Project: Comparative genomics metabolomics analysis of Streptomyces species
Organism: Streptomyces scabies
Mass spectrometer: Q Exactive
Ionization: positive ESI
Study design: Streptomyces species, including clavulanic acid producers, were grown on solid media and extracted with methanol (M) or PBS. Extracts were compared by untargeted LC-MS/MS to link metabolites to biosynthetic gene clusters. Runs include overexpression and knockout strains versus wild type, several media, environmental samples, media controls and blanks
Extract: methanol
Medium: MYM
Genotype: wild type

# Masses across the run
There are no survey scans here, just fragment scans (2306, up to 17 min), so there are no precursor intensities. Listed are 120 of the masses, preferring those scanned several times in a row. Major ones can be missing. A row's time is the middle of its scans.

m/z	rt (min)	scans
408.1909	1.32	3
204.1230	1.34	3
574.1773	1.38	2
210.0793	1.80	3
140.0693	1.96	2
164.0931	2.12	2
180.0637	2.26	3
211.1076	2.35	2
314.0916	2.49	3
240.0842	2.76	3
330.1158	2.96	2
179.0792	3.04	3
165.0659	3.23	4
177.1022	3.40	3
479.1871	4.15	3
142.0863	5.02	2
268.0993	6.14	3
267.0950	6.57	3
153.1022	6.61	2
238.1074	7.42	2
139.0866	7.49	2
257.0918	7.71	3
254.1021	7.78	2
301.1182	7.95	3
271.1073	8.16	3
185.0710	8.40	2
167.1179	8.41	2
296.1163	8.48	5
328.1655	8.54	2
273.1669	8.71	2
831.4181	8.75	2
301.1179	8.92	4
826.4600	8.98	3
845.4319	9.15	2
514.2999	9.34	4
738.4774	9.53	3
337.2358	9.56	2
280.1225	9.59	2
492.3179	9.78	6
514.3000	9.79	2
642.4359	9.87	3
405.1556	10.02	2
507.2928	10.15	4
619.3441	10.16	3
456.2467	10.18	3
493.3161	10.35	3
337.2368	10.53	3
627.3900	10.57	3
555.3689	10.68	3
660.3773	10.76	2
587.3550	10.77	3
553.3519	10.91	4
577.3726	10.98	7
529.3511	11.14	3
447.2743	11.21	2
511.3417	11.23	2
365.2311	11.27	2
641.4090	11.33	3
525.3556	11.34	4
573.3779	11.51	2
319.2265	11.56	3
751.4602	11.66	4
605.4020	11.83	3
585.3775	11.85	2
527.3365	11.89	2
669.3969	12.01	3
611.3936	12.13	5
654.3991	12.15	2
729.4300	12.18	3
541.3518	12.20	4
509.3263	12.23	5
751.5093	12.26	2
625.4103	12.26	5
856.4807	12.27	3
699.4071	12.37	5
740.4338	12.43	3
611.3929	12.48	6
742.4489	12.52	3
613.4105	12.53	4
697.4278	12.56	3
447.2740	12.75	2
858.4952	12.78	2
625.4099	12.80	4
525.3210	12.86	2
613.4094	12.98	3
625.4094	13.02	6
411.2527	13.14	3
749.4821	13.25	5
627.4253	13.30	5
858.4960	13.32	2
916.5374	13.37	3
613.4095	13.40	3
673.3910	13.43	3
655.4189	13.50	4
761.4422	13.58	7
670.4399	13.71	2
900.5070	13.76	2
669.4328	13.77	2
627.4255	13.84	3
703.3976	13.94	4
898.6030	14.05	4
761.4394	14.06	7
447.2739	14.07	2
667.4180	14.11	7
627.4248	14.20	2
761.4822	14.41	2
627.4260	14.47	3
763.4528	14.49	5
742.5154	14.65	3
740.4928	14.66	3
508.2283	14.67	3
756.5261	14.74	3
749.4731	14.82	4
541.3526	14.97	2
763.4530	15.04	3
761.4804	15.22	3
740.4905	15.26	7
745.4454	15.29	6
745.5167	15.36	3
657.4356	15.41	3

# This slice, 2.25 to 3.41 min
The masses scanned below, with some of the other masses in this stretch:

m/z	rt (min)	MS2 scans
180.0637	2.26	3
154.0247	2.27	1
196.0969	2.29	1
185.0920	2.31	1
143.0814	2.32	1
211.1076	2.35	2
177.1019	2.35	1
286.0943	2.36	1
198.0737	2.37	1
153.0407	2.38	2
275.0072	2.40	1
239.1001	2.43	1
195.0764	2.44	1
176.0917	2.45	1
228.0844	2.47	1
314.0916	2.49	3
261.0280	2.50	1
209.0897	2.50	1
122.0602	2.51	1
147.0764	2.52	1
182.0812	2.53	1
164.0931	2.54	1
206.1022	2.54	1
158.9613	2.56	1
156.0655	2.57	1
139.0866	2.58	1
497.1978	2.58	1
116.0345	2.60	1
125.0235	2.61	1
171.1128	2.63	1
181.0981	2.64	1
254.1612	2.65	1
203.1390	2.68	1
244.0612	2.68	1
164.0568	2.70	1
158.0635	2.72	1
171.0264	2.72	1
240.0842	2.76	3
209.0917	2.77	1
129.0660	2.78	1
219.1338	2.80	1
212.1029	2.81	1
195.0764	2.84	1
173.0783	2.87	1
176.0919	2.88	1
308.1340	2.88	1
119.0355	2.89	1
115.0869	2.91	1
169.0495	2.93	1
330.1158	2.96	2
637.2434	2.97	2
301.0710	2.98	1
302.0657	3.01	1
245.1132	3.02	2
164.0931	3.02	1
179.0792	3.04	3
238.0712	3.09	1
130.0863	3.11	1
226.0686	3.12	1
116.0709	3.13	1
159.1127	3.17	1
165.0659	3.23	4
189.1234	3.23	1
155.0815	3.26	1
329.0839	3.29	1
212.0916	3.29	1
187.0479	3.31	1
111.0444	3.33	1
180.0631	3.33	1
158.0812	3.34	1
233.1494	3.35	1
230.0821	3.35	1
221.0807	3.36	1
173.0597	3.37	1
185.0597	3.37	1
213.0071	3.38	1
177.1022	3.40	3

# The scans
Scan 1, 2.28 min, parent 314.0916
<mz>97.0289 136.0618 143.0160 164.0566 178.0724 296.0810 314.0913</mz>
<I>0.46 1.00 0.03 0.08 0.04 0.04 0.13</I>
[M+H]+ of 5'-Deoxy-5'-(methylsulfinyl)adenosine (C11H15N5O4S); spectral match. CS(=O)CC1OC(n2cnc3c(N)ncnc32)C(O)C1O. Compound class: 5'-deoxyribonucleosides.
Fragment ions:
  97.0289: C5H5O2+
  136.0618: C5H6N5+ protonated adenine
  143.0160: C6H7O2S+
  164.0566: C6H6N5O+
  178.0724: C7H8N5O+
  314.0913: precursor

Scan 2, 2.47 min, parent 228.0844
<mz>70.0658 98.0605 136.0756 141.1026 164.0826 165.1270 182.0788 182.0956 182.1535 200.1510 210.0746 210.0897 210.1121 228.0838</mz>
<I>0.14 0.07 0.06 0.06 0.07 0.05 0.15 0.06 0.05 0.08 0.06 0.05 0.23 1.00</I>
Composition C8H15NNaO5+; not identified further. This ion alone may not settle the call.

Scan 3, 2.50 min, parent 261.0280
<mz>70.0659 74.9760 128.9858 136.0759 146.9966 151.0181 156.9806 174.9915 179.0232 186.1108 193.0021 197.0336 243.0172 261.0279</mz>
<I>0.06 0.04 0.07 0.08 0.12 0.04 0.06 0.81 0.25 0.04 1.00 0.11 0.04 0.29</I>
Likely metal adduct ion. (p = 0.76)

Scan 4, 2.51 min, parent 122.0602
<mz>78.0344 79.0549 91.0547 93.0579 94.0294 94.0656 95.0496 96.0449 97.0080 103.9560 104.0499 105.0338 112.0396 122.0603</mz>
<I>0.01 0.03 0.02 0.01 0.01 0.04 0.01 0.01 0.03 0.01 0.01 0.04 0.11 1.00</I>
Composition C7H8NO+; not identified further.

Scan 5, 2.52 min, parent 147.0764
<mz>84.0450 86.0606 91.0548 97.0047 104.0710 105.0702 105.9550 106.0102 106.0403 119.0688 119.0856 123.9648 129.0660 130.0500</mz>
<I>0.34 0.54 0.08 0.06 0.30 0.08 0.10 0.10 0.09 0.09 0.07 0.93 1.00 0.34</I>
C5H11N2O3+; most likely C5H10N2O3 as [M+H]+. No structure assigned. (p = 0.94).
Fragment ions:
  84.0450: C4H6NO+
  86.0606: C4H8NO+
  104.0710: C4H10NO2+
  129.0660: C5H9N2O2+
  130.0500: C5H8NO3+
Ranked candidates for C5H10N2O3 [M+H]+:
  beta-Ureidoisobutyric acid, CC(CNC(N)=O)C(=O)O, p=0.17
  5,6-dihydroxy-1,3-diazepan-2-one, O=C1NCC(O)C(O)CN1, p=0.06
  something else, p=0.77

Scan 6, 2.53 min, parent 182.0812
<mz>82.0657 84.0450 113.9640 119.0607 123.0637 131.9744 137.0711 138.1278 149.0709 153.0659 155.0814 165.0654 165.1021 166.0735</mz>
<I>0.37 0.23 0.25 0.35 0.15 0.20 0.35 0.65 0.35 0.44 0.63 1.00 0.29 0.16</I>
Ion formula probably C9H12NO3+. Much of the strong signal is not assigned to this ion.

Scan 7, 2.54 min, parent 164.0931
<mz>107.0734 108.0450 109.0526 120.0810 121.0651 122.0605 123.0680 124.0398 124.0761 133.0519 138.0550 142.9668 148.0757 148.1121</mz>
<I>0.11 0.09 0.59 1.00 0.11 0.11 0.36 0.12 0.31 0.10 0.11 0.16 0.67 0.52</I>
Composition C7H10N5+; not identified further. A better scan would help confirm this. Much of the strong signal is not assigned to this ion.

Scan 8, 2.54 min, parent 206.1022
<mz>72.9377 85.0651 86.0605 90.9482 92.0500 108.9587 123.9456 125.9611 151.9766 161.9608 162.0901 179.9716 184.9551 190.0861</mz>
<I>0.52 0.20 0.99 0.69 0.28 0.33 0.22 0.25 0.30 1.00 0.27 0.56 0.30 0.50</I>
Composition C8H16NO5+; not identified further. A better scan would help confirm this. Much of the strong signal is not assigned to this ion.

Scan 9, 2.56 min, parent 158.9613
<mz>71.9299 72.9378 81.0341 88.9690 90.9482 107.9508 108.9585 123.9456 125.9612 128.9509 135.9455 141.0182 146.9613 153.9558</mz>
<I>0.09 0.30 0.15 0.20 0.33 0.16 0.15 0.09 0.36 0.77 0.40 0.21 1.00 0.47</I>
Likely salt cluster ion. (p = 0.80)

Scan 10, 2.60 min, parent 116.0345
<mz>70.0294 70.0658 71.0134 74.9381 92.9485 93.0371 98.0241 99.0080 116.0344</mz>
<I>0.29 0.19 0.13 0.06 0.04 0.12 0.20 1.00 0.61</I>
C4H6NO3+; most likely C4H5NO3 as [M+H]+. No structure assigned. (p = 0.96).
Fragment ions:
  70.0294: C3H4NO+
  71.0134: C3H3O2+
  98.0241: C4H4NO2+
  99.0080: C4H3O3+
  116.0344: precursor
Ranked candidates for C4H5NO3 [M+H]+:
  Maleamic acid, NC(=O)C=CC(=O)O, p=0.35
  1H-pyrrole-2,3,5-triol, Oc1cc(O)c(O)[nH]1, p=0.04
  4-hydroxy-2-oxobut-3-enamide, NC(=O)C(=O)C=CO, p=0.04
  something else, p=0.57

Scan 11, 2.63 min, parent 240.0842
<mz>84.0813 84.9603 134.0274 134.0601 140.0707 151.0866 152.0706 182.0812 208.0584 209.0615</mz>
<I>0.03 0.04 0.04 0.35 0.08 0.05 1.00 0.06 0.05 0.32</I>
Ion formula probably C9H15NNaO5+. This ion alone may not settle the call. (p = 0.84).
Fragment ions:
  134.0601: C8H8NO+
  140.0707: C7H10NO2+
  152.0706: C8H10NO2+
  182.0812: C9H12NO3+
  208.0584: C8H11NNaO4+

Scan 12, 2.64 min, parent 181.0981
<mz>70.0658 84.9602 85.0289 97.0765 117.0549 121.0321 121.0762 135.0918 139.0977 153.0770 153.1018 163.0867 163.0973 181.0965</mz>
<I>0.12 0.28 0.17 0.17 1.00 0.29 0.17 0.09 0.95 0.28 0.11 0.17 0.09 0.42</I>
Ion formula probably C9H13N2O2+.

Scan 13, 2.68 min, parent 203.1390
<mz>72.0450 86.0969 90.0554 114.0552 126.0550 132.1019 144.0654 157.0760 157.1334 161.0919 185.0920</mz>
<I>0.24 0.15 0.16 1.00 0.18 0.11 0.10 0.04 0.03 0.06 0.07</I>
C9H19N2O3+; most likely C9H18N2O3 as [M+H]+. No structure assigned. (p = 0.87).
Fragment ions:
  72.0450: C3H6NO+
  86.0969: C5H12N+
  90.0554: C3H8NO2+
  114.0552: C5H8NO2+
  126.0550: C6H8NO2+
  132.1019: C6H14NO2+
  144.0654: C6H10NO3+
  161.0919: C6H13N2O3+

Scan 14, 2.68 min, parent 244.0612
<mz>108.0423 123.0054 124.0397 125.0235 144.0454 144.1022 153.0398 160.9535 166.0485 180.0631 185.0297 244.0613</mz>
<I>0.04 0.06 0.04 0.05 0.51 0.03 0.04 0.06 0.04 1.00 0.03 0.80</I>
C8H15NNaO4S+; most likely C8H15NO4S as [M+Na]+. No structure assigned. (p = 0.99). Class: Fatty Acyls.
Fragment ions:
  108.0423: C4H7NNaO+
  123.0054: C4H4NaO3+
  125.0235: C6H5O3+
  144.0454: C4H11NNaOS+
  180.0631: C7H11NNaO3+
  244.0613: precursor

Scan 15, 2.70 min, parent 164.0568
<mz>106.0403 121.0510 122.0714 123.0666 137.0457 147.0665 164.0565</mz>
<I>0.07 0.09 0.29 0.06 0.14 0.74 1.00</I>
Likely siloxane background ion. (p = 0.95)

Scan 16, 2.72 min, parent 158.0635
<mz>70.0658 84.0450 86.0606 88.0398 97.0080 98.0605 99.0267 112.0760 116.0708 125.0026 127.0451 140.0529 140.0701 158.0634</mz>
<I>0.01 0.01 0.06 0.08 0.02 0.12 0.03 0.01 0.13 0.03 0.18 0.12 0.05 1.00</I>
Tentatively 2-(2,4-dimethyl-1,3-thiazol-5-yl)ethanol, Cc1nc(C)c(CCO)s1 or a related isomer (C7H11NOS, [M+H]+). (p = 0.50). Class: Azoles.
Fragment ions:
  70.0658: C4H8N+
  84.0450: C4H6NO+
  86.0606: C4H8NO+
  98.0605: C5H8NO+
  99.0267: C5H7S+
  112.0760: C6H10NO+
  140.0529: C7H10NS+
  158.0634: precursor
Ranked candidates for C7H11NOS [M+H]+:
  2-(2,4-dimethyl-1,3-thiazol-5-yl)ethanol, Cc1nc(C)c(CCO)s1, p=0.36
  something else, p=0.64

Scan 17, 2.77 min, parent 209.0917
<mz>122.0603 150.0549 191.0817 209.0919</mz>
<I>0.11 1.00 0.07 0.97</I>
C10H13N2O3+; most likely C10H12N2O3 as [M+H]+. No structure assigned. (p = 0.74).
Fragment ions:
  122.0603: C7H8NO+
  150.0549: C8H8NO2+
  191.0817: C10H11N2O2+
  209.0919: precursor

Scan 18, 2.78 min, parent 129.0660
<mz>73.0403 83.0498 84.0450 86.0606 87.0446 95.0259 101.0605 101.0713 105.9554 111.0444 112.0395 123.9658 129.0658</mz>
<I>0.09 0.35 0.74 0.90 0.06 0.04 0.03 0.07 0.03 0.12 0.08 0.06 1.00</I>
C5H9N2O2+; most likely C5H8N2O2 as [M+H]+. No structure assigned. (p = 0.95).
Fragment ions:
  73.0403: C2H5N2O+
  84.0450: C4H6NO+
  86.0606: C4H8NO+
  87.0446: C4H7O2+
  101.0713: C4H9N2O+
  112.0395: C5H6NO2+
  129.0658: precursor

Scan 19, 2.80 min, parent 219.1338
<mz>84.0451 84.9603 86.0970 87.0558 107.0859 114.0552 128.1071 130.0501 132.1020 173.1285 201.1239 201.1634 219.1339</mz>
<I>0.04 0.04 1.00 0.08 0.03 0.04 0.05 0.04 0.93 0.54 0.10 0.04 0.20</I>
Tentative: Serylleucine (C9H18N2O4, [M+H]+), CC(C)CC(NC(=O)C(N)CO)C(=O)O, or a close isomer. Compound class: Organic acids and derivatives > Carboxylic acids and derivatives.
Fragment ions:
  86.0970: C5H12N+
  87.0558: C3H7N2O+
  132.1020: C6H14NO2+
  173.1285: C8H17N2O2+
  201.1239: C9H17N2O3+
  219.1339: precursor

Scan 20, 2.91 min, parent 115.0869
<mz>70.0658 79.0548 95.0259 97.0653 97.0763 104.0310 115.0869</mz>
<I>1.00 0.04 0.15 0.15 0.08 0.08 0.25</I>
Composition C5H11N2O+; not identified further. (p = 0.98). Class: Carboxylic acids and derivatives. A better scan would help confirm this.
Fragment ions:
  70.0658: C4H8N+
  97.0763: C5H9N2+
  115.0869: precursor
Ranked candidates:
  3-aminopiperidin-2-one, NC1CCCNC1=O as [M+H]+, p=0.31
  Ornithine, NCCCC(N)C(=O)O as [M+H-H2O]+, p=0.25
  prolinamide, NC(=O)C1CCCN1 as [M+H]+, p=0.06
  something else, p=0.38

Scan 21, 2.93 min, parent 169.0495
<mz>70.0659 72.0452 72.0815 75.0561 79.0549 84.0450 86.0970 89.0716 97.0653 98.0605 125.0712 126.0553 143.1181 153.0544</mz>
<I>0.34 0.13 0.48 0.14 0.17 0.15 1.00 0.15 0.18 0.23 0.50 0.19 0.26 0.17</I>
Low-mass fragments fit 153.0544 C8H9O3+, 97.0653 C6H9O+.

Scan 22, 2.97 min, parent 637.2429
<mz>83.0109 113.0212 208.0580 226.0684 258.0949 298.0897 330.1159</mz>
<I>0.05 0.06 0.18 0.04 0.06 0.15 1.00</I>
Composition C24H42N2NaO16+; not identified further. (p = 0.96). Class: Organooxygen compounds.
Fragment ions:
  83.0109: C2H4NaO2+
  113.0212: C3H6NaO3+
  208.0580: C8H11NNaO4+
  258.0949: C9H17NNaO6+
  298.0897: C11H17NNaO7+
  330.1159: C12H21NNaO8+

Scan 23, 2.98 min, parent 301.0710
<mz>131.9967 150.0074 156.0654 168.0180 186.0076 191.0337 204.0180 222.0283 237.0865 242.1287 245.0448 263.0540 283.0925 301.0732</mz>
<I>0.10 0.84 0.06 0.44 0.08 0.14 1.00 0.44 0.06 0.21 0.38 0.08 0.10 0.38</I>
Likely metal adduct ion. (p = 0.57)

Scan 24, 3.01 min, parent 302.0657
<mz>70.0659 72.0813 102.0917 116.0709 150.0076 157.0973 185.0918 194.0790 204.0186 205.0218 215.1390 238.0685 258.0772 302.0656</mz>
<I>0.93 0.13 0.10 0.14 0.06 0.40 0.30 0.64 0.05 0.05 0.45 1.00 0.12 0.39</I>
Precursor loses CO2 to 258.0772. Low-mass fragments fit 157.0973 C7H13N2O2+, 116.0709 C5H10NO2+, 102.0917 C5H12NO+, 72.0813 C4H10N+.

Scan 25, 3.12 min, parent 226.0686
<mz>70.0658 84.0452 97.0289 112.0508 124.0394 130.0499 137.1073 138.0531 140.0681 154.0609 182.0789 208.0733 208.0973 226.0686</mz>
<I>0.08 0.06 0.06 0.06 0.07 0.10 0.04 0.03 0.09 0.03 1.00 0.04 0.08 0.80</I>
C8H13NNaO5+; most likely C8H13NO5 as [M+Na]+. No structure assigned. (p = 0.98).
Fragment ions:
  70.0658: C4H8N+
  84.0452: C4H6NO+
  97.0289: C5H5O2+
  124.0394: C6H6NO2+
  130.0499: C5H8NO3+
  140.0681: C5H11NNaO2+
  182.0789: C7H13NNaO3+
  226.0686: precursor
Ranked candidates for C8H13NO5 [M+Na]+:
  2-[(2-carboxyacetyl)amino]-3-methylbutanoic acid, CC(C)C(NC(=O)CC(=O)O)C(=O)O, p=0.49
  something else, p=0.51

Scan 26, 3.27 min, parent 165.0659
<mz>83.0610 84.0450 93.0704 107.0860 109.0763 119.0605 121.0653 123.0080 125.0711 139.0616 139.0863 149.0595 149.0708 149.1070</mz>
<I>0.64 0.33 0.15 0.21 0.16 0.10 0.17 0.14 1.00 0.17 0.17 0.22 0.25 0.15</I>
Ion formula probably C8H9N2O2+. (p = 0.79).
Fragment ions:
  83.0610: C4H7N2+
  84.0450: C4H6NO+
  93.0704: C7H9+
  109.0763: C6H9N2+
  119.0605: C7H7N2+

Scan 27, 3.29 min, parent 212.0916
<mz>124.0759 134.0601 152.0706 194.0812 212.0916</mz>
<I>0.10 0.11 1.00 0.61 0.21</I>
C10H14NO4+; most likely C10H13NO4 as [M+H]+. No structure assigned. (p = 0.97).
Fragment ions:
  124.0759: C7H10NO+
  134.0601: C8H8NO+
  152.0706: C8H10NO2+
  194.0812: C10H12NO3+
  212.0916: precursor
Ranked candidates for C10H13NO4 [M+H]+:
  CC(=O)OCc1c(CO)cnc(C)c1O, p=0.08
  CC(=O)OCc1cnc(C)c(O)c1CO (in silico), p=0.03
  something else, p=0.89

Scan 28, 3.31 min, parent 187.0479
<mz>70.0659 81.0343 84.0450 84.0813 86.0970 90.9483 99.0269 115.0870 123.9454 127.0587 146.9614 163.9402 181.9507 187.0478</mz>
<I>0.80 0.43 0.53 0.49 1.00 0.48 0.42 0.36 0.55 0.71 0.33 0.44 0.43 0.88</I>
Ion formula probably C8H8N2NaO2+. This ion alone may not settle the call. Much of the strong signal is not assigned to this ion.

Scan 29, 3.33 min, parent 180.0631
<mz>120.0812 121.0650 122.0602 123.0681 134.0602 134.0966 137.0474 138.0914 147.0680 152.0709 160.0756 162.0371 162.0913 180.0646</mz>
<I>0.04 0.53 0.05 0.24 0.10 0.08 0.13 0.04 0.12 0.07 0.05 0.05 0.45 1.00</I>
No confident match or formula.

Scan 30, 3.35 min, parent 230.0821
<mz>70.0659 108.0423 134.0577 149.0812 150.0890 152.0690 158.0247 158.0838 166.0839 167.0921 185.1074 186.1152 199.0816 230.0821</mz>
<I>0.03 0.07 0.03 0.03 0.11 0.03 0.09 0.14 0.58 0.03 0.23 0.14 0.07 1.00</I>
Low-mass fragments fit 167.0921 C6H15O5+.

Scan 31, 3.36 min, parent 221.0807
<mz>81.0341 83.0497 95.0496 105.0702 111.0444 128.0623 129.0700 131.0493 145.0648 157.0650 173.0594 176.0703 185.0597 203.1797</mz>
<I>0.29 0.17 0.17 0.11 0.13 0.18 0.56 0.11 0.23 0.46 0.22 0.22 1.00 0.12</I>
Composition C12H13O4+; not identified further. (p = 1.00).
Fragment ions:
  81.0341: C5H5O+
  83.0497: C5H7O+
  95.0496: C6H7O+
  105.0702: C8H9+
  111.0444: C6H7O2+
  128.0623: C10H8+•
  129.0700: C10H9+
  131.0493: C9H7O+
  145.0648: C10H9O+
  157.0650: C11H9O+
  173.0594: C11H9O2+
  185.0597: C12H9O2+

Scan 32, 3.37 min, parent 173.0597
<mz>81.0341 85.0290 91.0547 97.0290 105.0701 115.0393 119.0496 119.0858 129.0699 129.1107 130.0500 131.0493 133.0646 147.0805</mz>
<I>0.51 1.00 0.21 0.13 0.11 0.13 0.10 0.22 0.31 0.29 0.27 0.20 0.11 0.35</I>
Composition C11H9O2+; not identified further. (p = 0.99).
Fragment ions:
  81.0341: C5H5O+
  85.0290: C4H5O2+
  91.0547: C7H7+
  97.0290: C5H5O2+
  119.0496: C8H7O+
  129.0699: C10H9+
  131.0493: C9H7O+

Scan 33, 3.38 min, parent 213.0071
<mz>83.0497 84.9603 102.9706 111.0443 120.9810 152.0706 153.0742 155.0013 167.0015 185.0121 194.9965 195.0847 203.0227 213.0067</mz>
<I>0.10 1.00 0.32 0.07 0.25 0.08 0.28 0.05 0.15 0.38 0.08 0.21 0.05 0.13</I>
Reads as calcium adduct ion (CaC7H9O5+). (p = 0.55)

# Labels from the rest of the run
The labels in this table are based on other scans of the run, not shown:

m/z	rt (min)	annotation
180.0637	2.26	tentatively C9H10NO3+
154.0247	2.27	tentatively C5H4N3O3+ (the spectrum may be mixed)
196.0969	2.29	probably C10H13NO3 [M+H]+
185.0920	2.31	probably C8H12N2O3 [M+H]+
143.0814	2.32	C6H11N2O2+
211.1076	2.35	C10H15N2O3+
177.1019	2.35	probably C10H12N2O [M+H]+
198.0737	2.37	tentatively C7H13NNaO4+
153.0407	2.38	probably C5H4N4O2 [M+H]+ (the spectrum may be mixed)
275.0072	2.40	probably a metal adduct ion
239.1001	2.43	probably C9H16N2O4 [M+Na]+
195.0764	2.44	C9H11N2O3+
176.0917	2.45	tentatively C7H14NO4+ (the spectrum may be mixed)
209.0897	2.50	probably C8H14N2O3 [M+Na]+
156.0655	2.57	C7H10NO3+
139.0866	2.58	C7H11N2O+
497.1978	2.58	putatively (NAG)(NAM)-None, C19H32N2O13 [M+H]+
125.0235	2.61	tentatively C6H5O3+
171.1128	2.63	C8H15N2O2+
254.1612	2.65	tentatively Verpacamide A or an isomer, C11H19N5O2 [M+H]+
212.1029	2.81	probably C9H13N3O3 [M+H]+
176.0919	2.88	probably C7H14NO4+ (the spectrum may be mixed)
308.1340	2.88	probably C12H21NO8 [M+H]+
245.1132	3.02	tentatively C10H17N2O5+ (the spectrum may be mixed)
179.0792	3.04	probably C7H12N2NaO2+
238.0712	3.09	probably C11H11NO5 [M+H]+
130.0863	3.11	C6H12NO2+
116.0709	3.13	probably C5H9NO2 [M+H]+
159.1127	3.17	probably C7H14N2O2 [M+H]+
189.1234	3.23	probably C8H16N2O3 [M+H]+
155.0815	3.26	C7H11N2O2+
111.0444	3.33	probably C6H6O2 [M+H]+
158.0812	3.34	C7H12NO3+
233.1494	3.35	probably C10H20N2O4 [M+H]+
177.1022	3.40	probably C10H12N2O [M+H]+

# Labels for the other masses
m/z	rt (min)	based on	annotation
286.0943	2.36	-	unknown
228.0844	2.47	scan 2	probably C8H15NNaO5+
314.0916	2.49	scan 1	putatively 5'-Deoxy-5'-(methylsulfinyl)adenosine, C11H15N5O4S [M+H]+
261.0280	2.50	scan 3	probably a metal adduct ion
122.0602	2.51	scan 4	probably C7H8NO+
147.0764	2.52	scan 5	probably C5H10N2O3 [M+H]+
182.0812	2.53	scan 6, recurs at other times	tentatively C9H12NO3+ (the spectrum may be mixed) (perhaps background, or a peak's tail)
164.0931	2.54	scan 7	probably C7H10N5+ (the spectrum may be mixed)
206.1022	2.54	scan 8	probably C8H16NO5+ (the spectrum may be mixed)
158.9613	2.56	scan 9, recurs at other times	probably a salt cluster ion (perhaps background, or a peak's tail)
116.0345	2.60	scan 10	probably C4H5NO3 [M+H]+
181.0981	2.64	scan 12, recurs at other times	tentatively C9H13N2O2+ (perhaps background, or a peak's tail)
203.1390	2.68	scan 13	probably C9H18N2O3 [M+H]+
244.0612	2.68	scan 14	probably C8H15NO4S [M+Na]+
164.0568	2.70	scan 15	probably a siloxane background ion
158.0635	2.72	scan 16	tentatively 2-(2,4-dimethyl-1,3-thiazol-5-yl)ethanol or an isomer, C7H11NOS [M+H]+
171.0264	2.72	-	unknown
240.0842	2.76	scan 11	tentatively C9H15NNaO5+
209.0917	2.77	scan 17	probably C10H12N2O3 [M+H]+
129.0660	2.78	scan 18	probably C5H8N2O2 [M+H]+
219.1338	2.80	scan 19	tentatively Serylleucine or an isomer, C9H18N2O4 [M+H]+
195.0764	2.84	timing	probably [M+H-NH3]+ of the molecule that gives 212.1029 (C9H13N3O3)
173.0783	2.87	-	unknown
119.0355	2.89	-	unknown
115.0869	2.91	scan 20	probably C5H11N2O+
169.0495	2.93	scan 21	unknown
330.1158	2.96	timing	probably [M+Na]+ of the molecule that gives 308.1340 (C12H21NO8)
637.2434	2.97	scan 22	C24H42N2NaO16+
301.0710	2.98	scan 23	probably a metal adduct ion
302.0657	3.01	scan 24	unknown
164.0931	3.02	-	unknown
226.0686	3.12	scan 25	probably C8H13NO5 [M+Na]+
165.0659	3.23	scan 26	tentatively C8H9N2O2+
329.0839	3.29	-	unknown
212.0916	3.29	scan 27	probably C10H13NO4 [M+H]+
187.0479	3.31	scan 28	tentatively C8H8N2NaO2+ (the spectrum may be mixed)
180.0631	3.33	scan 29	unknown
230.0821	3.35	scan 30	unknown
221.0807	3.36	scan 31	C12H13O4+
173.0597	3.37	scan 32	C11H9O2+
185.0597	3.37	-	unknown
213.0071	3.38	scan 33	probably a calcium adduct ion

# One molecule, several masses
- At 2.81 min, 2 masses probably come from one molecule, C9H13N3O3: 212.1029 [M+H]+ and 195.0764 [M+H-NH3]+.
- At 2.88 min, 2 masses probably come from one molecule, C12H21NO8: 308.1340 [M+H]+ and 330.1158 [M+Na]+.